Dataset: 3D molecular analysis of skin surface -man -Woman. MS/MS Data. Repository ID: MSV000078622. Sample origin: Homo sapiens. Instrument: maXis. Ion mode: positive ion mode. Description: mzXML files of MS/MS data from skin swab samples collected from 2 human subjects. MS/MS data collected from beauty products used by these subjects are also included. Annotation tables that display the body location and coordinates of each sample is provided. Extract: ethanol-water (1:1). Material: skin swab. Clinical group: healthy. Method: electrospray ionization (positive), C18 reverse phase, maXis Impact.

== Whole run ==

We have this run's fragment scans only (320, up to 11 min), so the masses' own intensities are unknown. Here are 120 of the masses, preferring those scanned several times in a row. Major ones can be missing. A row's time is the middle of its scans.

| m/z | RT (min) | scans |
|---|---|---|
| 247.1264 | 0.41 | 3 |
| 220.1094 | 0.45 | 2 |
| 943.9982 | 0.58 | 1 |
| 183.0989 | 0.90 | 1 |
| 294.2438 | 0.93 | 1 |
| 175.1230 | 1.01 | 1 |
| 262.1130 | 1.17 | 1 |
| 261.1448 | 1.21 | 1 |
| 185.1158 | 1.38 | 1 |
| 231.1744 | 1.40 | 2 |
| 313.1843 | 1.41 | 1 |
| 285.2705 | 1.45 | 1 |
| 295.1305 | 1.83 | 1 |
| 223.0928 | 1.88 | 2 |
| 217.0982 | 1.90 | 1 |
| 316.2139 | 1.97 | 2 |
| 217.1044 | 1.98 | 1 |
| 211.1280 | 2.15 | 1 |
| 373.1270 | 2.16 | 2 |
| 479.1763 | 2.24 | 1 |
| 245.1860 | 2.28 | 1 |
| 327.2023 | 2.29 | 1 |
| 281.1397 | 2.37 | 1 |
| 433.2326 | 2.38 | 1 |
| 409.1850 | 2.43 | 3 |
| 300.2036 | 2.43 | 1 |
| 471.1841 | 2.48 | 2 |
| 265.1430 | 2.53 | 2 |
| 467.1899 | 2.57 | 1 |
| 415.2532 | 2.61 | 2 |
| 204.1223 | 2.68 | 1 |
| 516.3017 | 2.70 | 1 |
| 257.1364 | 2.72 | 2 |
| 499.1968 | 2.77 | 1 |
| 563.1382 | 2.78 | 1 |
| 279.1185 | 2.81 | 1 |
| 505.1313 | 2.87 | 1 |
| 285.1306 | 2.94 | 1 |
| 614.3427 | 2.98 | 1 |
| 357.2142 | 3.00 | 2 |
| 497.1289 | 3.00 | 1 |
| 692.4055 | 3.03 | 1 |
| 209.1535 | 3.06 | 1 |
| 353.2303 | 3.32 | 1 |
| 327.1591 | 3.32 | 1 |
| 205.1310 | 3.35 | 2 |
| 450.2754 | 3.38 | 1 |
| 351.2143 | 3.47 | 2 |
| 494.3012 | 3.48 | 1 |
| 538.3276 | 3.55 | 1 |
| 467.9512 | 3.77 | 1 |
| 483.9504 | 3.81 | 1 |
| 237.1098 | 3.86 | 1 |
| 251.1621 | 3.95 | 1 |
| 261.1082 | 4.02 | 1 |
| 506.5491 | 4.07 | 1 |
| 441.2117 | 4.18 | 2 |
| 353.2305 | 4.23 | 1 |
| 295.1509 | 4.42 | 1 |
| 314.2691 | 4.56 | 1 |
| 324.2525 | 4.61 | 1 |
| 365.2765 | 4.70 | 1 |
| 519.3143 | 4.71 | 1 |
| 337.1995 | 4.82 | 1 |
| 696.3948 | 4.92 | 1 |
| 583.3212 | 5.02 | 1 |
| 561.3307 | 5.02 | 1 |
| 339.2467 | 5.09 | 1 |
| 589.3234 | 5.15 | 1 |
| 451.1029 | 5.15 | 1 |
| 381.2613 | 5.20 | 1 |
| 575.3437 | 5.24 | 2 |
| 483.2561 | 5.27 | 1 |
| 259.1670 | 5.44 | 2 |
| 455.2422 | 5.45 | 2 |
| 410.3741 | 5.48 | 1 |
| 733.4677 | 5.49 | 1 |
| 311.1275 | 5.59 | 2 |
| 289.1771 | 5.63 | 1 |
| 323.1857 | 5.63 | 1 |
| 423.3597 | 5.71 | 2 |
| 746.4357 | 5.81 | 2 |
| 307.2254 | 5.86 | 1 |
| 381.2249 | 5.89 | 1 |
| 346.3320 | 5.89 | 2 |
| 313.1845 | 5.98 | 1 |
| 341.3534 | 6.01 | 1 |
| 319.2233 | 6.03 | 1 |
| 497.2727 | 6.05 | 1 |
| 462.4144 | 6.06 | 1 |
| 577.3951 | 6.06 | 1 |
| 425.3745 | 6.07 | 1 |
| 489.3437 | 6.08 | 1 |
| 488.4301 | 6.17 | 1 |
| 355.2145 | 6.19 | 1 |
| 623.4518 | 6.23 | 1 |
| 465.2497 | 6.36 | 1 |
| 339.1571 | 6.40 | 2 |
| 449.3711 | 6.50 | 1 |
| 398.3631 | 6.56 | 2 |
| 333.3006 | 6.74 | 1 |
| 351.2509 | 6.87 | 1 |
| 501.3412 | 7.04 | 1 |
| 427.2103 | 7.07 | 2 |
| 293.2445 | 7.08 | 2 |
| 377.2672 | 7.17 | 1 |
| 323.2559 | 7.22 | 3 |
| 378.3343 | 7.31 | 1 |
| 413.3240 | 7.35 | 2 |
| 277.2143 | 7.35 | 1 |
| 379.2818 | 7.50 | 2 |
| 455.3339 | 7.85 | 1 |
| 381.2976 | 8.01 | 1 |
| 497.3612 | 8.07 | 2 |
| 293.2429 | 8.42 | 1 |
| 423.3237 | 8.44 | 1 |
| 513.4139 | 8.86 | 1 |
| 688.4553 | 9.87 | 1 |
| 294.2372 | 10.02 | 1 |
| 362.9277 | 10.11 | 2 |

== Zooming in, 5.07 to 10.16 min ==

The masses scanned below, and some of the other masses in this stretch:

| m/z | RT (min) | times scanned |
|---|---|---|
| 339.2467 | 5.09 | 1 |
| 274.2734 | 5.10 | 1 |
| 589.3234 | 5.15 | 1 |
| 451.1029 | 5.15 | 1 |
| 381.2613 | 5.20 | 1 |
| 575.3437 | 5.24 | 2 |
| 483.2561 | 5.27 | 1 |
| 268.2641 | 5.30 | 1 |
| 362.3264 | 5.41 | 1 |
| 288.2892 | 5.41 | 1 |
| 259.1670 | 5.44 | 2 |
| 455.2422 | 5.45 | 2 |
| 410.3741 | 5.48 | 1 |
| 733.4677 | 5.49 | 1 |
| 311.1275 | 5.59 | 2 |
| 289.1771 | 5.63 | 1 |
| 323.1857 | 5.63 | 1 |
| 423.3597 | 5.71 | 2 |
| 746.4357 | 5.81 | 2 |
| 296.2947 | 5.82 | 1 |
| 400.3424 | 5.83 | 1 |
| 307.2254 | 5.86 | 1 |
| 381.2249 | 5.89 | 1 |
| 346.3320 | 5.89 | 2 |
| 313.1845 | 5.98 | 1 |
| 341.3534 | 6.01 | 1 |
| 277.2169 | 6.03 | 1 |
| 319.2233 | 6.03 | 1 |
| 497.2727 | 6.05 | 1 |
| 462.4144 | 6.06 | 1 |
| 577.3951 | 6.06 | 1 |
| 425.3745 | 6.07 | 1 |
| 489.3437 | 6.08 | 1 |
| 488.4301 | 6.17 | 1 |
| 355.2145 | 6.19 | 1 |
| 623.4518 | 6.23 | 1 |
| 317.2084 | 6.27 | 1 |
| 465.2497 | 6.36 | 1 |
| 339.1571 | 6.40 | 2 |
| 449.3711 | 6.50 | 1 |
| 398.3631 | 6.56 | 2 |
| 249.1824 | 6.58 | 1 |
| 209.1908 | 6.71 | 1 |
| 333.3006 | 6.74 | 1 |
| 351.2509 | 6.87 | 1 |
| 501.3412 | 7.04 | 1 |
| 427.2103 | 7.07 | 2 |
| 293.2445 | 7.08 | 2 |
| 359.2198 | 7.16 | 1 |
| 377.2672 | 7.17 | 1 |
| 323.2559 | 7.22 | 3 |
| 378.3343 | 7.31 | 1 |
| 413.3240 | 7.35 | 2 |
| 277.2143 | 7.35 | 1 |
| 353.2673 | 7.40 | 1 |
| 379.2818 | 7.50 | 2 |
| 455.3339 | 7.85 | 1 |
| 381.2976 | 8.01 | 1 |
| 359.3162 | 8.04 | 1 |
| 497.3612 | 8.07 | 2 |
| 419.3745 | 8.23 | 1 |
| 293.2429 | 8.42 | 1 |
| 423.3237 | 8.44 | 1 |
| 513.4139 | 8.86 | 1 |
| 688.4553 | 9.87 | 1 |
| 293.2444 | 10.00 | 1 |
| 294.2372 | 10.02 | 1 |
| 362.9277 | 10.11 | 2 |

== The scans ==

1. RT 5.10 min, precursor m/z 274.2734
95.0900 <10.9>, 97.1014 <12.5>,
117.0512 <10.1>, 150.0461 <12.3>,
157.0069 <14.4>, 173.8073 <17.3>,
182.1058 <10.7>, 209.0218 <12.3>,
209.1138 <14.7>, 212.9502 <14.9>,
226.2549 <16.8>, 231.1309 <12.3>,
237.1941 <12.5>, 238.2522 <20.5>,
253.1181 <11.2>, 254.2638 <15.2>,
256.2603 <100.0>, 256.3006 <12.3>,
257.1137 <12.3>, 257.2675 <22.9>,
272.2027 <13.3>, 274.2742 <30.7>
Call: Tentative composition C16H36NO2+. A better scan would help confirm this.

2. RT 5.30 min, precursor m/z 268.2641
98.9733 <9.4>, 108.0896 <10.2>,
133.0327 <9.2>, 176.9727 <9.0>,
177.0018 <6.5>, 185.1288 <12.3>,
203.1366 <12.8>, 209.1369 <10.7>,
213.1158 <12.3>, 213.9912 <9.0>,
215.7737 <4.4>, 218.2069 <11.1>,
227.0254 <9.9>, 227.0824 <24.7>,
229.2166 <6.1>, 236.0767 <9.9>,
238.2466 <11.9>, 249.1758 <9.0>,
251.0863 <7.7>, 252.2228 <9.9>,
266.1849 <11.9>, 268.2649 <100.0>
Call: Tentative composition C17H34NO+. Another ion of the same compound would help confirm this.

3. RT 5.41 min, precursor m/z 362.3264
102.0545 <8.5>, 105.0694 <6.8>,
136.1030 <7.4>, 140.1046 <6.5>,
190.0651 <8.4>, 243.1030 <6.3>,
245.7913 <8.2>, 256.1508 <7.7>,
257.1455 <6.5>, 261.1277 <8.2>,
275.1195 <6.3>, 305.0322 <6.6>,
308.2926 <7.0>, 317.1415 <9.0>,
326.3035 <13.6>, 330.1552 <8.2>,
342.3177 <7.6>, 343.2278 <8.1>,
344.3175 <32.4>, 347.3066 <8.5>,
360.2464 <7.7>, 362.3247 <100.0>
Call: Tentative composition C20H44NO4+.

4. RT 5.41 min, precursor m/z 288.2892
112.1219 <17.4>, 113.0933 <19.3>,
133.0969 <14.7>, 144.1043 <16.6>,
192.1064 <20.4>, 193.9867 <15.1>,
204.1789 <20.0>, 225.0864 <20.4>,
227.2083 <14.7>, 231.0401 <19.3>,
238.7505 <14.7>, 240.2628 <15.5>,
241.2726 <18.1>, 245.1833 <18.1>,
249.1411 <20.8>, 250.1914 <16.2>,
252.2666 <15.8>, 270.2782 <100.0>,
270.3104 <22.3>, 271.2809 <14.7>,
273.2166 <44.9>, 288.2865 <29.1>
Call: Tentative composition C17H38NO2+. Some main peaks are unassigned, so the spectrum may be mixed.

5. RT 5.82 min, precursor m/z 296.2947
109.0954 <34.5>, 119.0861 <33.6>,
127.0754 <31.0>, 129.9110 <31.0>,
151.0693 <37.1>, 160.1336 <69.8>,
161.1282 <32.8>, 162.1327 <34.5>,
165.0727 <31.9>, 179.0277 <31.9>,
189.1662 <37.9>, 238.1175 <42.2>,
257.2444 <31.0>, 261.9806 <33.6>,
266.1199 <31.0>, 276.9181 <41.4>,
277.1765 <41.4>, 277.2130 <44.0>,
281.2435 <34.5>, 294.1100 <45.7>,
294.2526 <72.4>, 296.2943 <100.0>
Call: Tentative composition C19H38NO+. Another ion of the same compound would help confirm this. Some main peaks are unassigned, so the spectrum may be mixed.

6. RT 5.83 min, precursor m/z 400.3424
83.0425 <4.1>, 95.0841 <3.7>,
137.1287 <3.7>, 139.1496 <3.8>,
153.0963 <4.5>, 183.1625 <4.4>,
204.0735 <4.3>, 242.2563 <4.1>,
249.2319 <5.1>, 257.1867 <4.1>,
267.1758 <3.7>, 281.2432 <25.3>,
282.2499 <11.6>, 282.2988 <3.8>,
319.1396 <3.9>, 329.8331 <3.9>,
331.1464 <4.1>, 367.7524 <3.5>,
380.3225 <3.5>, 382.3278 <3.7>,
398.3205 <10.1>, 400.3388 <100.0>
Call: Tentative composition C23H46NO4+.

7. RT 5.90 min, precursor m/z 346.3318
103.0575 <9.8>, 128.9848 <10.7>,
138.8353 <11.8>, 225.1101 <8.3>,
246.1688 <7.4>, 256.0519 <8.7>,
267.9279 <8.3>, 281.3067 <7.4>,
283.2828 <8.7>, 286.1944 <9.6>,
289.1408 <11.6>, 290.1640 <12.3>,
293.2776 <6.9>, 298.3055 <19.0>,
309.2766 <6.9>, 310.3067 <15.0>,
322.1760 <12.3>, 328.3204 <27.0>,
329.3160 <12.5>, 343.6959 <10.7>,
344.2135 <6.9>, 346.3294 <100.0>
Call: Tentative composition C20H44NO3+.

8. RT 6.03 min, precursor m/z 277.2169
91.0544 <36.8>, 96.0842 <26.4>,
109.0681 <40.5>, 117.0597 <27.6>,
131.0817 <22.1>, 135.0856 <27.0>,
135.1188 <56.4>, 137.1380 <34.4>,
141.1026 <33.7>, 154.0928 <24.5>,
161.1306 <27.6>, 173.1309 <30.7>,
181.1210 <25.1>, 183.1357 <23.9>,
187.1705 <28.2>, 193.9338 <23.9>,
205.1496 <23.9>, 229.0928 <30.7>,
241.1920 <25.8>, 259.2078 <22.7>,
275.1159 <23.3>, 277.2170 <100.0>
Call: Tentative composition C18H29O2+. A better scan would help confirm this. Some main peaks are unassigned, so the spectrum may be mixed.

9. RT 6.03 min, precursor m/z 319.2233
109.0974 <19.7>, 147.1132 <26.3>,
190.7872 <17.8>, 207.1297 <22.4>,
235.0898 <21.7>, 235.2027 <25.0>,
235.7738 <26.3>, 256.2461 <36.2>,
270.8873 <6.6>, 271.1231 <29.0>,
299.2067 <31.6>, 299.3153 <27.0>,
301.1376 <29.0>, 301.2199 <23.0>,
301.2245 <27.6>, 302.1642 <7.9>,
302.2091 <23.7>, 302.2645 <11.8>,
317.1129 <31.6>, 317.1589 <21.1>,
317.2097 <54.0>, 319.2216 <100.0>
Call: Tentative composition C18H32NaO3+. Another ion of the same compound would help confirm this. Some main peaks are unassigned, so the spectrum may be mixed.

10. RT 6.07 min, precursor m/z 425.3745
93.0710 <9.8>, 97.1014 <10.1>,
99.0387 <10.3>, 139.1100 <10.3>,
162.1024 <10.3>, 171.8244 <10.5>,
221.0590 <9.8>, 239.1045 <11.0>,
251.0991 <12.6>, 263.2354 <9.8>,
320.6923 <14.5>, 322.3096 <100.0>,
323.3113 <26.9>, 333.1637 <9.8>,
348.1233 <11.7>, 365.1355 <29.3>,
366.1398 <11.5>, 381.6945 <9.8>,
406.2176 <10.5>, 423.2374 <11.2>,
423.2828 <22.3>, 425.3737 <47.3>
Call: Tentative composition C25H49N2O3+.

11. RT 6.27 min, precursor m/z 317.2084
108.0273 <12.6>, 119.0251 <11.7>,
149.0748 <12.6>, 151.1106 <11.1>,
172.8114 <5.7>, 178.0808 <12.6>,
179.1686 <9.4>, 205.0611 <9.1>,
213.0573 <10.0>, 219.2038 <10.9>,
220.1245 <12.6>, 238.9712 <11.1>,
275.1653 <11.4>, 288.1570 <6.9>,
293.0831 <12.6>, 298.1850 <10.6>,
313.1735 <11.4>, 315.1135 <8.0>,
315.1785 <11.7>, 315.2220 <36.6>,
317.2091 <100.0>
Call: The ion is C18H30NaO3+. Another ion of the same compound would help confirm this. Some main peaks are unassigned, so the spectrum may be mixed.

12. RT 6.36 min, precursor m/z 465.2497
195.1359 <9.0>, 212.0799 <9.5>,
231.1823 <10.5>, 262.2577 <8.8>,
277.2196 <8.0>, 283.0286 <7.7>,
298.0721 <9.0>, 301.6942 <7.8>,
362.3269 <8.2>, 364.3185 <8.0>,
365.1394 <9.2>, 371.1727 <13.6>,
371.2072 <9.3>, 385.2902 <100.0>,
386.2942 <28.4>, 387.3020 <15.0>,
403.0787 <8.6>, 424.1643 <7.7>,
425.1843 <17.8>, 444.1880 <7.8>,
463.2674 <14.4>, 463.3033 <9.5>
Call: [M+Na]+ of C20H42O8S; a weak lead is CCCCCCCCCCCCOCCOCCOCCOCCOS(=O)(=O)O or something close to it. Confidence 0.60. Class: Organic sulfuric acids and derivatives. Another ion of the same compound would help confirm this.
Peak formulas, by exact mass:
- 195.1359 = C10H20NaO2+
- 277.2196 = C15H33O2S+ loss of C5H9NaO6
- 371.1727 = C15H31O8S+ loss of C5H11Na
- 385.2902 = C20H42NaO5+ loss of SO3

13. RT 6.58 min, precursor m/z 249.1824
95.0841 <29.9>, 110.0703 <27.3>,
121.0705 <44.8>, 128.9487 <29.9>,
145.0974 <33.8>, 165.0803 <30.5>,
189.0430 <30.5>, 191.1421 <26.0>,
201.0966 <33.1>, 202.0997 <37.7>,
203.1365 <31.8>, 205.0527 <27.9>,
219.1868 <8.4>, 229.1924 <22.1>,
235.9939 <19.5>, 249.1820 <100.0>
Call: Tentative composition C14H26NaO2+. Another ion of the same compound would help confirm this. Some main peaks are unassigned, so the spectrum may be mixed.

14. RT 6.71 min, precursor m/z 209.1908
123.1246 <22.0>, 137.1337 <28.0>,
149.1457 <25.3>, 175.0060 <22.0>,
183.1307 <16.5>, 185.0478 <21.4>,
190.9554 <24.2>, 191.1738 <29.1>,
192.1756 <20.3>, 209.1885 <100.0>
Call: Tentative composition C14H25O+. A better scan would help confirm this. Some main peaks are unassigned, so the spectrum may be mixed.

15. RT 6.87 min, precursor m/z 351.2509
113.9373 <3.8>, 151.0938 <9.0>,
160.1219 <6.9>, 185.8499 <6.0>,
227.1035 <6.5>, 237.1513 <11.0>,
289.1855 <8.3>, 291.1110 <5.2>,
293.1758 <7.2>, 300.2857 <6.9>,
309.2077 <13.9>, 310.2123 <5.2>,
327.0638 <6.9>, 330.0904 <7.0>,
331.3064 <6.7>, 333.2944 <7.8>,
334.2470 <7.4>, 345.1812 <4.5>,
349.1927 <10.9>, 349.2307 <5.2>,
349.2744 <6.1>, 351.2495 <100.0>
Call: Tentative composition C19H36NaO4+. Another ion of the same compound would help confirm this.

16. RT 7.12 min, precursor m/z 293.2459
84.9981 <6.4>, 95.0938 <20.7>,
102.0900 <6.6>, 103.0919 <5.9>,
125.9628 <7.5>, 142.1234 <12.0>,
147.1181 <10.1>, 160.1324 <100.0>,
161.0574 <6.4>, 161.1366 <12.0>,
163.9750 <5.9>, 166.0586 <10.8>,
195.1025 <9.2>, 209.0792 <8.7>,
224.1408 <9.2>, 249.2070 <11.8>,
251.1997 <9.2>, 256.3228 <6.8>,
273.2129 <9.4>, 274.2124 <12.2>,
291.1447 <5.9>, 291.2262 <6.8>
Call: Tentatively Edetol, CC(O)CN(CCN(CC(C)O)CC(C)O)CC(C)O (C14H32N2O4, [M+H]+). Confidence 0.61.
Possible structures for C14H32N2O4 [M+H]+ (probability):
- Edetol, CC(O)CN(CCN(CC(C)O)CC(C)O)CC(C)O: 0.61
- OCCCN(CCCO)CCN(CCCO)CCCO: 0.21
- none of these: 0.18
Peak formulas, by exact mass:
- 102.0900 = C5H12NO+ loss of C9H21NO3
- 142.1234 = C8H16NO+
- 147.1181 = C11H15+
- 160.1324 = C8H18NO2+ loss of C6H15NO2
- 249.2070 = C13H29O4+ loss of CH4N2

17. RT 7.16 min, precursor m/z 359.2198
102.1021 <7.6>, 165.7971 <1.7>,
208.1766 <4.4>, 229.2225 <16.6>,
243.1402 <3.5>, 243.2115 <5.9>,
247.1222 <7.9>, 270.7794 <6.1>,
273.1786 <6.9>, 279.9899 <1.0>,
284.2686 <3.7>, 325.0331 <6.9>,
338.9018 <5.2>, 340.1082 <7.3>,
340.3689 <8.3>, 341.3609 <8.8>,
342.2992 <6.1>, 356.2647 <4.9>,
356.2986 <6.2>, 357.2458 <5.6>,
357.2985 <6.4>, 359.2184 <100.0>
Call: Tentative composition C20H32NaO4+. Another ion of the same compound would help confirm this.

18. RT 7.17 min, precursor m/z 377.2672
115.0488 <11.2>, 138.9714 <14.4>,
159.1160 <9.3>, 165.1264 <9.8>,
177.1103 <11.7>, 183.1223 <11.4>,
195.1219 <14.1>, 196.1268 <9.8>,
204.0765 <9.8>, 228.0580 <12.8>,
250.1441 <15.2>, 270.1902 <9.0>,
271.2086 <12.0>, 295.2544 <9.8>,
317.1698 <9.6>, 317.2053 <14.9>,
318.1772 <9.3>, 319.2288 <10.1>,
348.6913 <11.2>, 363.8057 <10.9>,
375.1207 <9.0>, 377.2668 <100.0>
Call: Tentative composition C21H38NaO4+. Another ion of the same compound would help confirm this.

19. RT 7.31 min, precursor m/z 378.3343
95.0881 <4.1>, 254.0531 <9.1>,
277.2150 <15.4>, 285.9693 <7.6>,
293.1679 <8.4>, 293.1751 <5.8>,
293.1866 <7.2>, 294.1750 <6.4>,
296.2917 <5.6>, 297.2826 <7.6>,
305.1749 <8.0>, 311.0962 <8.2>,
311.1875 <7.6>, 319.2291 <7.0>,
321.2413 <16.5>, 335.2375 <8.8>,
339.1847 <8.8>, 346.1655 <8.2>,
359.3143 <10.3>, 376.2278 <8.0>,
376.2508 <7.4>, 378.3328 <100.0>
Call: Tentative composition C22H45NNaO2+. Another ion of the same compound would help confirm this.

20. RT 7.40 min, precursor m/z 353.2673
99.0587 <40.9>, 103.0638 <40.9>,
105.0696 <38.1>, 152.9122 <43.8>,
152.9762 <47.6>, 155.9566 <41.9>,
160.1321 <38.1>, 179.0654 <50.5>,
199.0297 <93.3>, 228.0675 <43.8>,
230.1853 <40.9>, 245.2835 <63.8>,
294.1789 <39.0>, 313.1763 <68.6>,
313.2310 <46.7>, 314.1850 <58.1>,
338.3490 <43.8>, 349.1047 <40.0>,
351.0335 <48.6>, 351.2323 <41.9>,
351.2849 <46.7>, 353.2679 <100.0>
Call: Tentative composition C19H38NaO4+. Another ion of the same compound would help confirm this. Some main peaks are unassigned, so the spectrum may be mixed.

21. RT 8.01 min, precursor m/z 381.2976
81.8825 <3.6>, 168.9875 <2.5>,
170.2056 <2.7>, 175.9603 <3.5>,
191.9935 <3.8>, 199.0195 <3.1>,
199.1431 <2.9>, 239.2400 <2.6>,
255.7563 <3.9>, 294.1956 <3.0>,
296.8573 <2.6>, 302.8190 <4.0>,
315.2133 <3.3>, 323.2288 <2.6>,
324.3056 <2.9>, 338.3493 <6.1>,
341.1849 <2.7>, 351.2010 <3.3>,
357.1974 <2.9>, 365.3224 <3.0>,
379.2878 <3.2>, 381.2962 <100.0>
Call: Tentative composition C21H42NaO4+. Another ion of the same compound would help confirm this.

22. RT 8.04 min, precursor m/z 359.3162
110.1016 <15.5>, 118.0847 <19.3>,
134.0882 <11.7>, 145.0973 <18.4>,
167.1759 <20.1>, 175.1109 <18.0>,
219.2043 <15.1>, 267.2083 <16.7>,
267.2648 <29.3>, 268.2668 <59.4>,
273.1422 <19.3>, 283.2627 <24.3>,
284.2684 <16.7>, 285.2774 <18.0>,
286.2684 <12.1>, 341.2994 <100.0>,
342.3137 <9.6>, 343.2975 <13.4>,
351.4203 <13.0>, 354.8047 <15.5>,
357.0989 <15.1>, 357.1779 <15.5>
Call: Tentative composition C21H43O4+. Some main peaks are unassigned, so the spectrum may be mixed.

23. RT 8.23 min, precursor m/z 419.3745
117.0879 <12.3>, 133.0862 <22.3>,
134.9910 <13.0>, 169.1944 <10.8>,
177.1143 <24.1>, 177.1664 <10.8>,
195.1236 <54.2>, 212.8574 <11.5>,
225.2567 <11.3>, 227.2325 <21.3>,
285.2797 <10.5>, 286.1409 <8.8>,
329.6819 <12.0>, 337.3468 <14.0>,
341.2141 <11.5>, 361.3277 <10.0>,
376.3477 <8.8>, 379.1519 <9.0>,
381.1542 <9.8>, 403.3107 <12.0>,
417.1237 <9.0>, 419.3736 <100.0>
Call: Ion C24H51O5+, likely [M+H]+ of C24H50O5; structure open.

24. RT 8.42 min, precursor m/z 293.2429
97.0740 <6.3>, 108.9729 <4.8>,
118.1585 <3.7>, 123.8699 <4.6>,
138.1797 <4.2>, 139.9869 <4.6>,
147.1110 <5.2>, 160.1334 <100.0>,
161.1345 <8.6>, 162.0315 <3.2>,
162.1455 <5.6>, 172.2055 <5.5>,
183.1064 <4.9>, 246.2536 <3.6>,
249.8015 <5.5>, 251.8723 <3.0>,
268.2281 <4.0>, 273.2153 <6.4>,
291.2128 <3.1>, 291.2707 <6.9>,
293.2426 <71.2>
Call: Tentatively Edetol, CC(O)CN(CCN(CC(C)O)CC(C)O)CC(C)O (C14H32N2O4, [M+H]+). Confidence 0.56.
Possible structures for C14H32N2O4 [M+H]+ (probability):
- Edetol, CC(O)CN(CCN(CC(C)O)CC(C)O)CC(C)O: 0.56
- OCCCN(CCCO)CCN(CCCO)CCCO: 0.14
- none of these: 0.30
Peak formulas, by exact mass:
- 160.1334 = C8H18NO2+ loss of C6H15NO2
- 172.2055 = C11H26N+ loss of C3H7NO4
- 293.2426 = C14H33N2O4+ precursor

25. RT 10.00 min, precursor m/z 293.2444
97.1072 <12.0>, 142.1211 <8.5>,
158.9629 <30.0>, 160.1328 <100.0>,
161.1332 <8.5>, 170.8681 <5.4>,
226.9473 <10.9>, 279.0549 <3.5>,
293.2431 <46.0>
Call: Tentatively Edetol, CC(O)CN(CCN(CC(C)O)CC(C)O)CC(C)O (C14H32N2O4, [M+H]+). Confidence 0.52.
Possible structures for C14H32N2O4 [M+H]+ (probability):
- Edetol, CC(O)CN(CCN(CC(C)O)CC(C)O)CC(C)O: 0.52
- OCCCN(CCCO)CCN(CCCO)CCCO: 0.07
- none of these: 0.41
Peak formulas, by exact mass:
- 142.1211 = C8H16NO+
- 160.1328 = C8H18NO2+ loss of C6H15NO2
- 293.2431 = C14H33N2O4+ precursor

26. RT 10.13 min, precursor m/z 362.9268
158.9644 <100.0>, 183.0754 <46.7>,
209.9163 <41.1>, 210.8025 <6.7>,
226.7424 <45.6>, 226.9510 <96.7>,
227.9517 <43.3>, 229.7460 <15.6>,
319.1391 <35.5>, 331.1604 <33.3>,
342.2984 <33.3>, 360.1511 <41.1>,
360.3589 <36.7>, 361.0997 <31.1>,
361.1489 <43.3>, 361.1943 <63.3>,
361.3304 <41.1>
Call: Reads as salt cluster ion. A better scan would help confirm this. Confidence 0.73.

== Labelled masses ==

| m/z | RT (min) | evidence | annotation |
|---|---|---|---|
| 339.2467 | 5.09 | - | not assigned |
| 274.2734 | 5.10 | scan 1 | tentatively C16H36NO2+ |
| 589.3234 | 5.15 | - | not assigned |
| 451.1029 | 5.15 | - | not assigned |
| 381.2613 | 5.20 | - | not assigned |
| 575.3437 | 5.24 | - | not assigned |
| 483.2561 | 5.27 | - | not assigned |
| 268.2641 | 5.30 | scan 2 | tentatively C17H34NO+ |
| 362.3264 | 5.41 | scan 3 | tentatively C20H44NO4+ |
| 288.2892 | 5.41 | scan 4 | tentatively C17H38NO2+ (the spectrum may be mixed) |
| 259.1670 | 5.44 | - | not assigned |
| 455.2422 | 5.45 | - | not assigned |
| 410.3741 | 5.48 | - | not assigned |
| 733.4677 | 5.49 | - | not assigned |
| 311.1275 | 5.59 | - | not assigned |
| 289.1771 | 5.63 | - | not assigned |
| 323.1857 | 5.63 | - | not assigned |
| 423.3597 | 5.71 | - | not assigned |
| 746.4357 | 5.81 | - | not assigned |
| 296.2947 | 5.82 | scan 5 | tentatively C19H38NO+ (the spectrum may be mixed) |
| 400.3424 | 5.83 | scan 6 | tentatively C23H46NO4+ |
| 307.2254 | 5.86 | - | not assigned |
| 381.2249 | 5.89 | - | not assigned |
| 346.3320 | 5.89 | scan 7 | tentatively C20H44NO3+ |
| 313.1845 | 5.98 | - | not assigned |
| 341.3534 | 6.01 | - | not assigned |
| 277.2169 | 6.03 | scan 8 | tentatively C18H29O2+ (the spectrum may be mixed) |
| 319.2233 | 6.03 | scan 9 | tentatively C18H32NaO3+ (the spectrum may be mixed) |
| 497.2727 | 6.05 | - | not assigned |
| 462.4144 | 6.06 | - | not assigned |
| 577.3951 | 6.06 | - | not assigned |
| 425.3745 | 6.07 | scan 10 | tentatively C25H49N2O3+ |
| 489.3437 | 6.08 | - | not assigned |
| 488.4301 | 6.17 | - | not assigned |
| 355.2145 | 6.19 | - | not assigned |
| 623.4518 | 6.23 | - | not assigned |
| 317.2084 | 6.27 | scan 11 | probably C18H30NaO3+ (the spectrum may be mixed) |
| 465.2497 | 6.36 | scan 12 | tentatively CCCCCCCCCCCCOCCOCCOCCOCCOS(=O)(=O)O or an isomer, C20H42O8S [M+Na]+, usually a lab contaminant |
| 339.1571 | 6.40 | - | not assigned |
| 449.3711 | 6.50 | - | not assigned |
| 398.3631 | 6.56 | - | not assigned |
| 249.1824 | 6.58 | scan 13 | tentatively C14H26NaO2+ (the spectrum may be mixed) |
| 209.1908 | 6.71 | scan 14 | tentatively C14H25O+ (the spectrum may be mixed) |
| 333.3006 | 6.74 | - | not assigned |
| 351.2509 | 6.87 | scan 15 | tentatively C19H36NaO4+ |
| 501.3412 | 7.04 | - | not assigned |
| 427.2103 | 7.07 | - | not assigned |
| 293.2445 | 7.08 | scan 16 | tentatively Edetol, C14H32N2O4 [M+H]+, usually a lab contaminant |
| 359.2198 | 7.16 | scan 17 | tentatively C20H32NaO4+ |
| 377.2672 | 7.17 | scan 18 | tentatively C21H38NaO4+ |
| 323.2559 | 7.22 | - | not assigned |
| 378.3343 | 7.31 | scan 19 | tentatively C22H45NNaO2+ |
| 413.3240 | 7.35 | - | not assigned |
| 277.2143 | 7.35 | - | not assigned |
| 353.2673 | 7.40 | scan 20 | tentatively C19H38NaO4+ (the spectrum may be mixed) |
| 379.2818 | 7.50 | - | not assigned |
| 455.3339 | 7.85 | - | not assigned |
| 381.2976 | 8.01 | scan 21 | tentatively C21H42NaO4+ |
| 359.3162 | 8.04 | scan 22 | tentatively C21H43O4+ (the spectrum may be mixed) |
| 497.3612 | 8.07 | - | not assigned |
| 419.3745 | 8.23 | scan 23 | probably C24H50O5 [M+H]+ |
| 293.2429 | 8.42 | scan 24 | tentatively Edetol, C14H32N2O4 [M+H]+, usually a lab contaminant |
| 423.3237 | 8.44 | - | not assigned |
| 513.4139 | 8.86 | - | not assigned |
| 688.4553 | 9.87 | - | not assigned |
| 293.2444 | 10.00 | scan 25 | tentatively Edetol, C14H32N2O4 [M+H]+, usually a lab contaminant |
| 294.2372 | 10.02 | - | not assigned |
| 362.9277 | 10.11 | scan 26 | probably a salt cluster ion |